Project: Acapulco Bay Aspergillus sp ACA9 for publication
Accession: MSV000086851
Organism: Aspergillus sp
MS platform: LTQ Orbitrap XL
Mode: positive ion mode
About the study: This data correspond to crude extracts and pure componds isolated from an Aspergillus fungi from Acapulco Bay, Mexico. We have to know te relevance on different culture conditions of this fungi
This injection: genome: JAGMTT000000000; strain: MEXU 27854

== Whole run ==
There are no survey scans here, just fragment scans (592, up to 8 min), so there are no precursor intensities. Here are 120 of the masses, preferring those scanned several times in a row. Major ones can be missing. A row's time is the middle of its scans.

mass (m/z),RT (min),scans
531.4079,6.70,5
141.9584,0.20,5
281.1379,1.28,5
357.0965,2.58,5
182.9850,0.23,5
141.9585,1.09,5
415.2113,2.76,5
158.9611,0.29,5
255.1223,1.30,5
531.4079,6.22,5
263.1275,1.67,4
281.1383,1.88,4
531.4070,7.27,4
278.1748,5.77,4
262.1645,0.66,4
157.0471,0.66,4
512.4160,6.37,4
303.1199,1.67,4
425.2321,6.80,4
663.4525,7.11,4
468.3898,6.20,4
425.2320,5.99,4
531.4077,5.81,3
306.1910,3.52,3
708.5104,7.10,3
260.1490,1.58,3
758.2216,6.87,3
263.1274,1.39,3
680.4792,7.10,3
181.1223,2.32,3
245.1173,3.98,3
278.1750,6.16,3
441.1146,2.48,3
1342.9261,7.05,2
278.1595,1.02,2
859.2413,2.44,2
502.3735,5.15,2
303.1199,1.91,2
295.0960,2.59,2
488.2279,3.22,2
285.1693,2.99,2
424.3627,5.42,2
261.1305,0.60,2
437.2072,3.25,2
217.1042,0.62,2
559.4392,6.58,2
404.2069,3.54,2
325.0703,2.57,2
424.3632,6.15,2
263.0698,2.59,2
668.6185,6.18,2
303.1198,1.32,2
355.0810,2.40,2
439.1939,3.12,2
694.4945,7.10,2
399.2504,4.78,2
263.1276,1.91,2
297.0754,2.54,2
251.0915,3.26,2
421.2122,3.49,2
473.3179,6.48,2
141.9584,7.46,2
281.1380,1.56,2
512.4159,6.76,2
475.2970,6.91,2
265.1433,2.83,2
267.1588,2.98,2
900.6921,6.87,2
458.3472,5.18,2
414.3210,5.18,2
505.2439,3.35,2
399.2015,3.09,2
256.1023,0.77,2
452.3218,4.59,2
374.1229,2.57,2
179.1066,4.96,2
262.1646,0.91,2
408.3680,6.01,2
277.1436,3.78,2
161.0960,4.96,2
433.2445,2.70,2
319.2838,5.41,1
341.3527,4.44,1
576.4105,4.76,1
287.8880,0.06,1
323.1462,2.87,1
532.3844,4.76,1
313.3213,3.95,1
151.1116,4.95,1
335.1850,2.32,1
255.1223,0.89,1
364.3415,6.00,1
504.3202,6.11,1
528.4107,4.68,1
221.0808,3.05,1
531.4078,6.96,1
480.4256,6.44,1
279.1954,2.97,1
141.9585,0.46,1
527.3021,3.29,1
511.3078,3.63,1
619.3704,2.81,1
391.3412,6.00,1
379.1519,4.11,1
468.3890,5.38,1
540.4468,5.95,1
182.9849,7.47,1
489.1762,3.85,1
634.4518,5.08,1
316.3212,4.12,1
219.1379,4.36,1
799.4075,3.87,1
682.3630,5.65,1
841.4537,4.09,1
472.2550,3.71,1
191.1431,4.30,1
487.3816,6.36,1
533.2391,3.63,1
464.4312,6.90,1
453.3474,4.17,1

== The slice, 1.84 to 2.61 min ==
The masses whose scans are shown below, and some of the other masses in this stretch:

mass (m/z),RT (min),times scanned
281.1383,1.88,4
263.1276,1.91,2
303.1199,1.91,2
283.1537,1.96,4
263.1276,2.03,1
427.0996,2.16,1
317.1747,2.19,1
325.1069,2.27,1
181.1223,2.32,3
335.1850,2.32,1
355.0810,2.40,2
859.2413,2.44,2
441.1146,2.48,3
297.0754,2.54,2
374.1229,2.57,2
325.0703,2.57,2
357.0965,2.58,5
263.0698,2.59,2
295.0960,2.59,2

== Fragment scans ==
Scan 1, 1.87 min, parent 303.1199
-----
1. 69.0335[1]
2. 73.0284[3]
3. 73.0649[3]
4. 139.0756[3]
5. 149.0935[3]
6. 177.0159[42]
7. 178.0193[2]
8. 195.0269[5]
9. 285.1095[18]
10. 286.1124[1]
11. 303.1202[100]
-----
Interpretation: Ion C15H20NaO5+, likely [M+Na]+ of C15H20O5; structure open.
Peaks: 73.0284: C3H5O2+; 73.0649: C4H9O+; 139.0756: C8H11O2+; 149.0935: C8H14NaO+; 177.0159: C7H6NaO4+; 195.0269: C7H8NaO5+; 285.1095: C15H18NaO4+; 303.1202: C15H20NaO5+ (precursor)

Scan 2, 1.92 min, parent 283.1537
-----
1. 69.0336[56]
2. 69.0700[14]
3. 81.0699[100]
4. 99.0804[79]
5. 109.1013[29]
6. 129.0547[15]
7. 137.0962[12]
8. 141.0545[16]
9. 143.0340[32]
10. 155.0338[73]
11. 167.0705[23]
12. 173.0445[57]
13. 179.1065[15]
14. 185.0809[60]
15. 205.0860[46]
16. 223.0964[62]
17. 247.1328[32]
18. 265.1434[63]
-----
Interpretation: The ion is C15H23O5+.
Peaks: 69.0336: C4H5O+; 69.0700: C5H9+; 81.0699: C6H9+; 99.0804: C6H11O+; 109.1013: C8H13+; 129.0547: C6H9O3+; 137.0962: C9H13O+; 141.0545: C7H9O3+; 143.0340: C6H7O4+; 155.0338: C7H7O4+; 167.0705: C9H11O3+; 173.0445: C7H9O5+; 179.1065: C11H15O2+; 185.0809: C9H13O4+; 205.0860: C12H13O3+; 223.0964: C12H15O4+; 247.1328: C15H19O3+; 265.1434: C15H21O4+

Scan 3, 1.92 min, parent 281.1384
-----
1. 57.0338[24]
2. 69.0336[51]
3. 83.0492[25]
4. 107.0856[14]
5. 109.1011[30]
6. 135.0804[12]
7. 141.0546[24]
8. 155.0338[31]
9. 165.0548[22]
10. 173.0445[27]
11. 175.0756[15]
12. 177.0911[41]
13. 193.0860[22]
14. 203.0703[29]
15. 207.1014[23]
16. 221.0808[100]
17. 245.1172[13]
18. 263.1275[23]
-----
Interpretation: Elutes with scan 1, and together they fit one molecule, C15H20O5, as [M+Na]+ there and [M+H]+ here. So this ion is probably C15H21O5+.
Possible structures for C15H20O5 [M+H]+ (probability): 0.07 CCC=CC=CC1(C)OC(=O)C(C(=O)CC(C)O)=C1O (in silico); 0.04 CCC=CC=CC1(C)OC(CC(C)O)=C(C(=O)O)C1=O (in silico); 0.89 none of these
Peaks: 57.0338: C3H5O+; 69.0336: C4H5O+; 83.0492: C5H7O+; 107.0856: C8H11+; 109.1011: C8H13+; 135.0804: C9H11O+; 141.0546: C7H9O3+; 155.0338: C7H7O4+; 165.0548: C9H9O3+; 173.0445: C7H9O5+; 175.0756: C11H11O2+; 177.0911: C11H13O2+; 193.0860: C11H13O3+; 203.0703: C12H11O3+; 207.1014: C12H15O3+; 221.0808: C12H13O4+; 245.1172: C15H17O3+; 263.1275: C15H19O4+

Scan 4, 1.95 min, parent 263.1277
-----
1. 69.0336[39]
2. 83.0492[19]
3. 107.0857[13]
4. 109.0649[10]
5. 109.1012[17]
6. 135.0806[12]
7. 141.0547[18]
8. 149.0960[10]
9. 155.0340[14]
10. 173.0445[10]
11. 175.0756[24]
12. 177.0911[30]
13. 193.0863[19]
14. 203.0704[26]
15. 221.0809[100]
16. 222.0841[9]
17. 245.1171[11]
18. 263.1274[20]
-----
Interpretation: The ion is C15H19O4+.
Peaks: 69.0336: C4H5O+; 83.0492: C5H7O+; 107.0857: C8H11+; 109.0649: C7H9O+; 109.1012: C8H13+; 135.0806: C9H11O+; 141.0547: C7H9O3+; 149.0960: C10H13O+; 155.0340: C7H7O4+; 175.0756: C11H11O2+; 177.0911: C11H13O2+; 193.0863: C11H13O3+; 203.0704: C12H11O3+; 221.0809: C12H13O4+; 245.1171: C15H17O3+; 263.1274: C15H19O4+ (precursor)

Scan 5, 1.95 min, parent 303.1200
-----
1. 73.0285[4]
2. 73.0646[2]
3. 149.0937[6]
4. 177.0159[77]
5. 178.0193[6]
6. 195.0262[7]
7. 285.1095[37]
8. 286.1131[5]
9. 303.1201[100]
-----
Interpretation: Ion C15H20NaO5+, likely [M+Na]+ of C15H20O5; structure open.
Peaks: 73.0285: C3H5O2+; 149.0937: C8H14NaO+; 177.0159: C7H6NaO4+; 195.0262: C7H8NaO5+; 285.1095: C15H18NaO4+; 303.1201: C15H20NaO5+ (precursor)

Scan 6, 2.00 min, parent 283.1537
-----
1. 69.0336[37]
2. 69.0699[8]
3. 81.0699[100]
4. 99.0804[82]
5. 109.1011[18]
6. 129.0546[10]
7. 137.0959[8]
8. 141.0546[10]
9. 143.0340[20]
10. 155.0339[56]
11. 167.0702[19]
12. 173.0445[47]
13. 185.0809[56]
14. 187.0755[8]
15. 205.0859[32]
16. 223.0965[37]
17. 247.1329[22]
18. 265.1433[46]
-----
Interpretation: The ion is C15H23O5+.
Peaks: 69.0336: C4H5O+; 69.0699: C5H9+; 81.0699: C6H9+; 99.0804: C6H11O+; 109.1011: C8H13+; 129.0546: C6H9O3+; 137.0959: C9H13O+; 141.0546: C7H9O3+; 143.0340: C6H7O4+; 155.0339: C7H7O4+; 167.0702: C9H11O3+; 173.0445: C7H9O5+; 185.0809: C9H13O4+; 187.0755: C12H11O2+; 205.0859: C12H13O3+; 223.0965: C12H15O4+; 247.1329: C15H19O3+; 265.1433: C15H21O4+

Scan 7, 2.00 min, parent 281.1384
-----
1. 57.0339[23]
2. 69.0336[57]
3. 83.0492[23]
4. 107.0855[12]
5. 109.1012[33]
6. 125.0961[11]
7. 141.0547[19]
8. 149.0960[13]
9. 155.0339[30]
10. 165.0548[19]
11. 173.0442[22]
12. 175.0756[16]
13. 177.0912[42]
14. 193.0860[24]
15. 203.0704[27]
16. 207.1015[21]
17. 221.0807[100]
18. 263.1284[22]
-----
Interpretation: Appears at about the same time as scan 1, and together they fit one molecule, C15H20O5, as [M+Na]+ there and [M+H]+ here. The ion is then C15H21O5+.
Possible structures for C15H20O5 [M+H]+ (probability): 0.07 CCC=CC=CC1(C)OC(=O)C(C(=O)CC(C)O)=C1O (in silico); 0.04 CCC=CC=CC1(C)OC(CC(C)O)=C(C(=O)O)C1=O (in silico); 0.89 none of these
Peaks: 57.0339: C3H5O+; 69.0336: C4H5O+; 83.0492: C5H7O+; 107.0855: C8H11+; 109.1012: C8H13+; 125.0961: C8H13O+; 141.0547: C7H9O3+; 149.0960: C10H13O+; 155.0339: C7H7O4+; 165.0548: C9H9O3+; 173.0442: C7H9O5+; 175.0756: C11H11O2+; 177.0912: C11H13O2+; 193.0860: C11H13O3+; 203.0704: C12H11O3+; 207.1015: C12H15O3+; 221.0807: C12H13O4+; 263.1284: C15H19O4+

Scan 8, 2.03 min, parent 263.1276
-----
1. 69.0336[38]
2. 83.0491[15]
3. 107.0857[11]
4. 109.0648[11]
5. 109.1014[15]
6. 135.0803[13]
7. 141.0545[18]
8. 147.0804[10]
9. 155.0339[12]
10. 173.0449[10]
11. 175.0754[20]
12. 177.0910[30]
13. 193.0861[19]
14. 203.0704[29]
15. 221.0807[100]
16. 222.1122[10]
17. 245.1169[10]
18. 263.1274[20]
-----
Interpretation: The ion is C15H19O4+.
Peaks: 69.0336: C4H5O+; 83.0491: C5H7O+; 107.0857: C8H11+; 109.0648: C7H9O+; 109.1014: C8H13+; 135.0803: C9H11O+; 141.0545: C7H9O3+; 147.0804: C10H11O+; 155.0339: C7H7O4+; 175.0754: C11H11O2+; 177.0910: C11H13O2+; 193.0861: C11H13O3+; 203.0704: C12H11O3+; 221.0807: C12H13O4+; 245.1169: C15H17O3+; 263.1274: C15H19O4+ (precursor)

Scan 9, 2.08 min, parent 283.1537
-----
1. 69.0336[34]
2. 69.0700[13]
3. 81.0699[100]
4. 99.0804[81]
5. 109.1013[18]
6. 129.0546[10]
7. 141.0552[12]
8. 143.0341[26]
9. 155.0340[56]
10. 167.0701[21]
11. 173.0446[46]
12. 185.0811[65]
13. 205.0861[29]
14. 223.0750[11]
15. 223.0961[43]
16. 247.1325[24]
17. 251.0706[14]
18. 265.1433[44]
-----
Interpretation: The ion is C15H23O5+.
Peaks: 69.0336: C4H5O+; 69.0700: C5H9+; 81.0699: C6H9+; 99.0804: C6H11O+; 109.1013: C8H13+; 129.0546: C6H9O3+; 141.0552: C7H9O3+; 143.0341: C6H7O4+; 155.0340: C7H7O4+; 167.0701: C9H11O3+; 173.0446: C7H9O5+; 185.0811: C9H13O4+; 205.0861: C12H13O3+; 223.0961: C12H15O4+; 247.1325: C15H19O3+; 265.1433: C15H21O4+

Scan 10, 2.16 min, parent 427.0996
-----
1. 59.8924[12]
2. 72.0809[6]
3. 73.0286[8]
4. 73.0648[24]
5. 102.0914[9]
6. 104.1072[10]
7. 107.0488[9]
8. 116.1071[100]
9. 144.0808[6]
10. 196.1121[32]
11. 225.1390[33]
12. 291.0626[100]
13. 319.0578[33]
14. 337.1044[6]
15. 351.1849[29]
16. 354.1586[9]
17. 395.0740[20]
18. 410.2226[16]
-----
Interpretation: Losses from the precursor: CH4O to 395.0740. Small ions: 144.0808 C10H10N+, 116.1071 C6H14NO+, 104.1072 C5H14NO+, 102.0914 C5H12NO+, 73.0648 C4H9O+, 73.0286 C3H5O2+, 72.0809 C4H10N+.

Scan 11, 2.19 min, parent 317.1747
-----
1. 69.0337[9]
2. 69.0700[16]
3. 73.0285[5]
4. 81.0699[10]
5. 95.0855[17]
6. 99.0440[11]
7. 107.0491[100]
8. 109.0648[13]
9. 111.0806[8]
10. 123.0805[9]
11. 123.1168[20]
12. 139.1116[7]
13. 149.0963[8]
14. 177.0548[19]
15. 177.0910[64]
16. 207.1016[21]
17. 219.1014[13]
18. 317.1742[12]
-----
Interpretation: Ion formula probably C19H25O4+.
Peaks: 69.0337: C4H5O+; 69.0700: C5H9+; 73.0285: C3H5O2+; 81.0699: C6H9+; 95.0855: C7H11+; 99.0440: C5H7O2+; 107.0491: C7H7O+; 109.0648: C7H9O+; 111.0806: C7H11O+; 123.0805: C8H11O+; 123.1168: C9H15+; 139.1116: C9H15O+; 149.0963: C10H13O+; 177.0548: C10H9O3+; 177.0910: C11H13O2+; 207.1016: C12H15O3+; 219.1014: C13H15O3+; 317.1742: C19H25O4+ (precursor)

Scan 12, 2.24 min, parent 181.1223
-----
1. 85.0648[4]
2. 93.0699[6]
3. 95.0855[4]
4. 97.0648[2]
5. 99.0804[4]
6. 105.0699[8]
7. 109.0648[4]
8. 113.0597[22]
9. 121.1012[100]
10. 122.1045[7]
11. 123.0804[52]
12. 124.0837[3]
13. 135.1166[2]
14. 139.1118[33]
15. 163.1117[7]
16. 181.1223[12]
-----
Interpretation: The ion is C11H17O2+.
Peaks: 85.0648: C5H9O+; 93.0699: C7H9+; 95.0855: C7H11+; 99.0804: C6H11O+; 105.0699: C8H9+; 109.0648: C7H9O+; 113.0597: C6H9O2+; 121.1012: C9H13+; 123.0804: C8H11O+; 139.1118: C9H15O+; 163.1117: C11H15O+; 181.1223: C11H17O2+ (precursor)

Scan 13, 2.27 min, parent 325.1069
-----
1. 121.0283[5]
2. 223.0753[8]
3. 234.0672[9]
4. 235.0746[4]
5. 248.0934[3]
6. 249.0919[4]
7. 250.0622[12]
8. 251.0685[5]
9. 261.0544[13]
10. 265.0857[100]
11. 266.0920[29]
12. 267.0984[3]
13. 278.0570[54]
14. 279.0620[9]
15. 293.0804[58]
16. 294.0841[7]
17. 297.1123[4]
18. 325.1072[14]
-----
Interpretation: Ion C19H17O5+, likely [M+H]+ of C19H16O5; structure open.
Peaks: 121.0283: C7H5O2+; 223.0753: C15H11O2+; 250.0622: C16H10O3+•; 261.0544: C17H9O3+; 265.0857: C17H13O3+; 278.0570: C17H10O4+•; 293.0804: C18H13O4+; 325.1072: C19H17O5+ (precursor)

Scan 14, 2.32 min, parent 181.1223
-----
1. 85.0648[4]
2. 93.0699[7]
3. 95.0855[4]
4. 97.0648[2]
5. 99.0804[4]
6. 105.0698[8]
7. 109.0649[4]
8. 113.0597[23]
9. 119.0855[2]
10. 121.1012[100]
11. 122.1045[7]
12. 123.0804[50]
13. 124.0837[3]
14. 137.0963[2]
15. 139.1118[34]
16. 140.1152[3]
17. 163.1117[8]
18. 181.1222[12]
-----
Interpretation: The ion is C11H17O2+.
Peaks: 93.0699: C7H9+; 99.0804: C6H11O+; 105.0698: C8H9+; 109.0649: C7H9O+; 113.0597: C6H9O2+; 121.1012: C9H13+; 123.0804: C8H11O+; 139.1118: C9H15O+; 163.1117: C11H15O+; 181.1222: C11H17O2+ (precursor)

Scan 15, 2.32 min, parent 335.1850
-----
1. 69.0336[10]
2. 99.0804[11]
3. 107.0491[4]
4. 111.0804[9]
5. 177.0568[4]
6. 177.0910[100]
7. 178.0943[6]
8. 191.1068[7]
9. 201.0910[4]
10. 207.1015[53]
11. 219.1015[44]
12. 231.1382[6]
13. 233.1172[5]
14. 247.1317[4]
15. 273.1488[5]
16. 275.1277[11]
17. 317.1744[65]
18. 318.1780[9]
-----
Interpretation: The ion is C19H27O5+.
Peaks: 69.0336: C4H5O+; 99.0804: C6H11O+; 107.0491: C7H7O+; 111.0804: C7H11O+; 177.0910: C11H13O2+; 191.1068: C12H15O2+; 207.1015: C12H15O3+; 219.1015: C13H15O3+; 231.1382: C15H19O2+; 233.1172: C14H17O3+; 273.1488: C17H21O3+; 275.1277: C16H19O4+; 317.1744: C19H25O4+

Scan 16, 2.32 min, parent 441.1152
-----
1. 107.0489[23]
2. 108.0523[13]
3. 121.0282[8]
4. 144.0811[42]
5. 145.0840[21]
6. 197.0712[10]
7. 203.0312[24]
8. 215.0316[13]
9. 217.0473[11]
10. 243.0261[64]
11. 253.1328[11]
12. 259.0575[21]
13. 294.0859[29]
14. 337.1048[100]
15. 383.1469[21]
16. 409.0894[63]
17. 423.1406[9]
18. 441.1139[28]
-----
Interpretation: Losses from the precursor: CH4O to 409.0894. Small ions: 144.0811 C10H10N+.

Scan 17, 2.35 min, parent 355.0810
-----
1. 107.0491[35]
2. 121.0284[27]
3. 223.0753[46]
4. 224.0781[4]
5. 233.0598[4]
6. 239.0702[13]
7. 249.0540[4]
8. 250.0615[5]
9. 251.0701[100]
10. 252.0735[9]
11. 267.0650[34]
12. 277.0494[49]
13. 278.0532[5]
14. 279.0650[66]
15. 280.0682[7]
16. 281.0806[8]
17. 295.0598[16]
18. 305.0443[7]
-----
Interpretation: Ion C19H15O7+, likely [M+H]+ of C19H14O7; structure open.
Peaks: 107.0491: C7H7O+; 121.0284: C7H5O2+; 223.0753: C15H11O2+; 233.0598: C16H9O2+; 239.0702: C15H11O3+; 249.0540: C16H9O3+; 251.0701: C16H11O3+; 267.0650: C16H11O4+; 277.0494: C17H9O4+; 279.0650: C17H11O4+; 281.0806: C17H13O4+; 295.0598: C17H11O5+

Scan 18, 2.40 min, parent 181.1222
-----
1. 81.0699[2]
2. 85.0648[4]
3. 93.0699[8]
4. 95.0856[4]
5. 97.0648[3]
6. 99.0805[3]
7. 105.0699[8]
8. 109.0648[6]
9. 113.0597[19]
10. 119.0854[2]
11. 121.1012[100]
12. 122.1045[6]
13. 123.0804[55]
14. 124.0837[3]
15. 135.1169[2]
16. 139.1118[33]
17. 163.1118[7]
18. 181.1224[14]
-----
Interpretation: The ion is C11H17O2+.
Peaks: 85.0648: C5H9O+; 93.0699: C7H9+; 95.0856: C7H11+; 105.0699: C8H9+; 109.0648: C7H9O+; 113.0597: C6H9O2+; 121.1012: C9H13+; 123.0804: C8H11O+; 139.1118: C9H15O+; 163.1118: C11H15O+; 181.1224: C11H17O2+ (precursor)

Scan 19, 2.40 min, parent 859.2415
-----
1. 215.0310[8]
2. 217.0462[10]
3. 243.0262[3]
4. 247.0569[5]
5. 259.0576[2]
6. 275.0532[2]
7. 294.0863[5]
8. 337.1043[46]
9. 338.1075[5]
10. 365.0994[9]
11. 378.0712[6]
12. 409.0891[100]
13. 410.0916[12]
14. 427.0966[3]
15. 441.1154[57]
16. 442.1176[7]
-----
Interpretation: The ion is C42H44NaO18+.
Peaks: 215.0310: C10H8NaO4+; 217.0462: C10H10NaO4+; 247.0569: C11H12NaO5+; 337.1043: C18H18NaO5+; 365.0994: C19H18NaO6+; 409.0891: C20H18NaO8+; 441.1154: C21H22NaO9+

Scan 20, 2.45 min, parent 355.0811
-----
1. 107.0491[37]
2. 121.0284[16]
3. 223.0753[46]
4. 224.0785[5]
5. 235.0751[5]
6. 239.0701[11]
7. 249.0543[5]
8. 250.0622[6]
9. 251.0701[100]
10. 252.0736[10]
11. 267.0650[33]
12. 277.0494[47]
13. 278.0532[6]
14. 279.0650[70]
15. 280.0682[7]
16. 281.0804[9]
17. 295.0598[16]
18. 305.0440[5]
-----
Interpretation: Ion C19H15O7+, likely [M+H]+ of C19H14O7; structure open.
Peaks: 107.0491: C7H7O+; 121.0284: C7H5O2+; 223.0753: C15H11O2+; 235.0751: C16H11O2+; 239.0701: C15H11O3+; 249.0543: C16H9O3+; 251.0701: C16H11O3+; 267.0650: C16H11O4+; 277.0494: C17H9O4+; 279.0650: C17H11O4+; 281.0804: C17H13O4+; 295.0598: C17H11O5+

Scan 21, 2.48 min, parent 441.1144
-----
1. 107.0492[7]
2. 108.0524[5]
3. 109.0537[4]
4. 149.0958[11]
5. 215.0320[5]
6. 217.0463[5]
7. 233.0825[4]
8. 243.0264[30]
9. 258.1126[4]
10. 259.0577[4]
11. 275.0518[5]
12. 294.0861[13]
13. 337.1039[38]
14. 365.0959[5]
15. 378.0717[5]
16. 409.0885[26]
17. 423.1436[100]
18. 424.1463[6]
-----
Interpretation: Ion formula probably C21H22NaO9+.
Peaks: 107.0492: C7H7O+; 149.0958: C10H13O+; 215.0320: C10H8NaO4+; 217.0463: C10H10NaO4+; 243.0264: C11H8NaO5+; 275.0518: C12H12NaO6+; 294.0861: C16H15NaO4+•; 337.1039: C18H18NaO5+; 409.0885: C20H18NaO8+

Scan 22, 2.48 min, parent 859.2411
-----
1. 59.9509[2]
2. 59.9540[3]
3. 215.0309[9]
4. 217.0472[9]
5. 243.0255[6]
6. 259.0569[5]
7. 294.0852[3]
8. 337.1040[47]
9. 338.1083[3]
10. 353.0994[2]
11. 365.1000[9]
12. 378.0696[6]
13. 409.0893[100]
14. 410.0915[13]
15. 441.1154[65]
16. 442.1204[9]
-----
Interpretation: The ion is C42H44NaO18+.
Peaks: 215.0309: C10H8NaO4+; 217.0472: C10H10NaO4+; 243.0255: C11H8NaO5+; 259.0569: C12H12NaO5+; 337.1040: C18H18NaO5+; 365.1000: C19H18NaO6+; 409.0893: C20H18NaO8+; 441.1154: C21H22NaO9+

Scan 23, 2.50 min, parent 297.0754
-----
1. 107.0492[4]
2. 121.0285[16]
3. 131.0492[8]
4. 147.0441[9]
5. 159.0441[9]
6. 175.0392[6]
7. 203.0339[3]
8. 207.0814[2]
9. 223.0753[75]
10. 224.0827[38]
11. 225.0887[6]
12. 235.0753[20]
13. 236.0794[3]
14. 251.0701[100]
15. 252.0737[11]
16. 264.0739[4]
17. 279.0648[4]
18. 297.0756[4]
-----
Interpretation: Ion formula probably C17H13O5+.
Peaks: 107.0492: C7H7O+; 121.0285: C7H5O2+; 131.0492: C9H7O+; 147.0441: C9H7O2+; 159.0441: C10H7O2+; 175.0392: C10H7O3+; 223.0753: C15H11O2+; 224.0827: C15H12O2+•; 235.0753: C16H11O2+; 251.0701: C16H11O3+; 297.0756: C17H13O5+ (precursor)

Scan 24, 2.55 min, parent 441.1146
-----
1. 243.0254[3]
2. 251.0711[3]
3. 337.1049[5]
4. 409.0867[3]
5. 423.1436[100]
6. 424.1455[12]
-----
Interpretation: Ion formula probably C21H22NaO9+. Much of the strong signal is not assigned to this ion.

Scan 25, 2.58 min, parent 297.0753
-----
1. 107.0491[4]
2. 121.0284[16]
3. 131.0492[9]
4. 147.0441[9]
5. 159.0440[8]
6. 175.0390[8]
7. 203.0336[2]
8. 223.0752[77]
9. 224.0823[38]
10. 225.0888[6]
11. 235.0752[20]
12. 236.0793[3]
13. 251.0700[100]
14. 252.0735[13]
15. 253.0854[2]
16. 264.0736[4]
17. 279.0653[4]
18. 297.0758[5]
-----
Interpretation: Ion formula probably C17H13O5+.
Peaks: 107.0491: C7H7O+; 121.0284: C7H5O2+; 131.0492: C9H7O+; 147.0441: C9H7O2+; 159.0440: C10H7O2+; 175.0390: C10H7O3+; 223.0752: C15H11O2+; 224.0823: C15H12O2+•; 235.0752: C16H11O2+; 251.0700: C16H11O3+; 297.0758: C17H13O5+ (precursor)

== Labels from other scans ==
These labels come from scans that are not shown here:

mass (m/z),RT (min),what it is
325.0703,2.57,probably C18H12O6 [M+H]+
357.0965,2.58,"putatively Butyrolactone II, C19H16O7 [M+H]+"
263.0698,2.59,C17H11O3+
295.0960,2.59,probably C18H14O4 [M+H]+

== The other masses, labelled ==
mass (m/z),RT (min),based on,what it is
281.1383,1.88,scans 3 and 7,probably C15H20O5 [M+H]+
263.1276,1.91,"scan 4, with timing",probably [M+H-H2O]+ of the molecule that gives 281.1383 (C15H20O5)
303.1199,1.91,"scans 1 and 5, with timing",probably [M+Na]+ of the molecule that gives 281.1383 (C15H20O5)
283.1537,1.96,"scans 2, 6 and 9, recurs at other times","C15H23O5+ (perhaps background, or a peak's tail)"
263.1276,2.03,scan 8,C15H19O4+
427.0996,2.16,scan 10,no label
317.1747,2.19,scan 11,tentatively C19H25O4+
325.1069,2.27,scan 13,probably C19H16O5 [M+H]+
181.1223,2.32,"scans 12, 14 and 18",C11H17O2+
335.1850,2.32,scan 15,C19H27O5+
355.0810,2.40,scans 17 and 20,probably C19H14O7 [M+H]+
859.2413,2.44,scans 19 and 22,C42H44NaO18+
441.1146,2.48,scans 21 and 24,tentatively C21H22NaO9+
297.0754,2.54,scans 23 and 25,tentatively C17H13O5+
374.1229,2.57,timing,probably [M+NH4]+ of the molecule that gives 357.0965 (putatively Butyrolactone II)

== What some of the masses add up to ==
- At 1.88 min, 3 masses probably come from one molecule, C15H20O5: 281.1383 [M+H]+, 303.1199 [M+Na]+ and 263.1276 [M+H-H2O]+.
- At 2.58 min, 2 masses probably come from one molecule, putatively Butyrolactone II (C19H16O7): 357.0965 [M+H]+ and 374.1229 [M+NH4]+.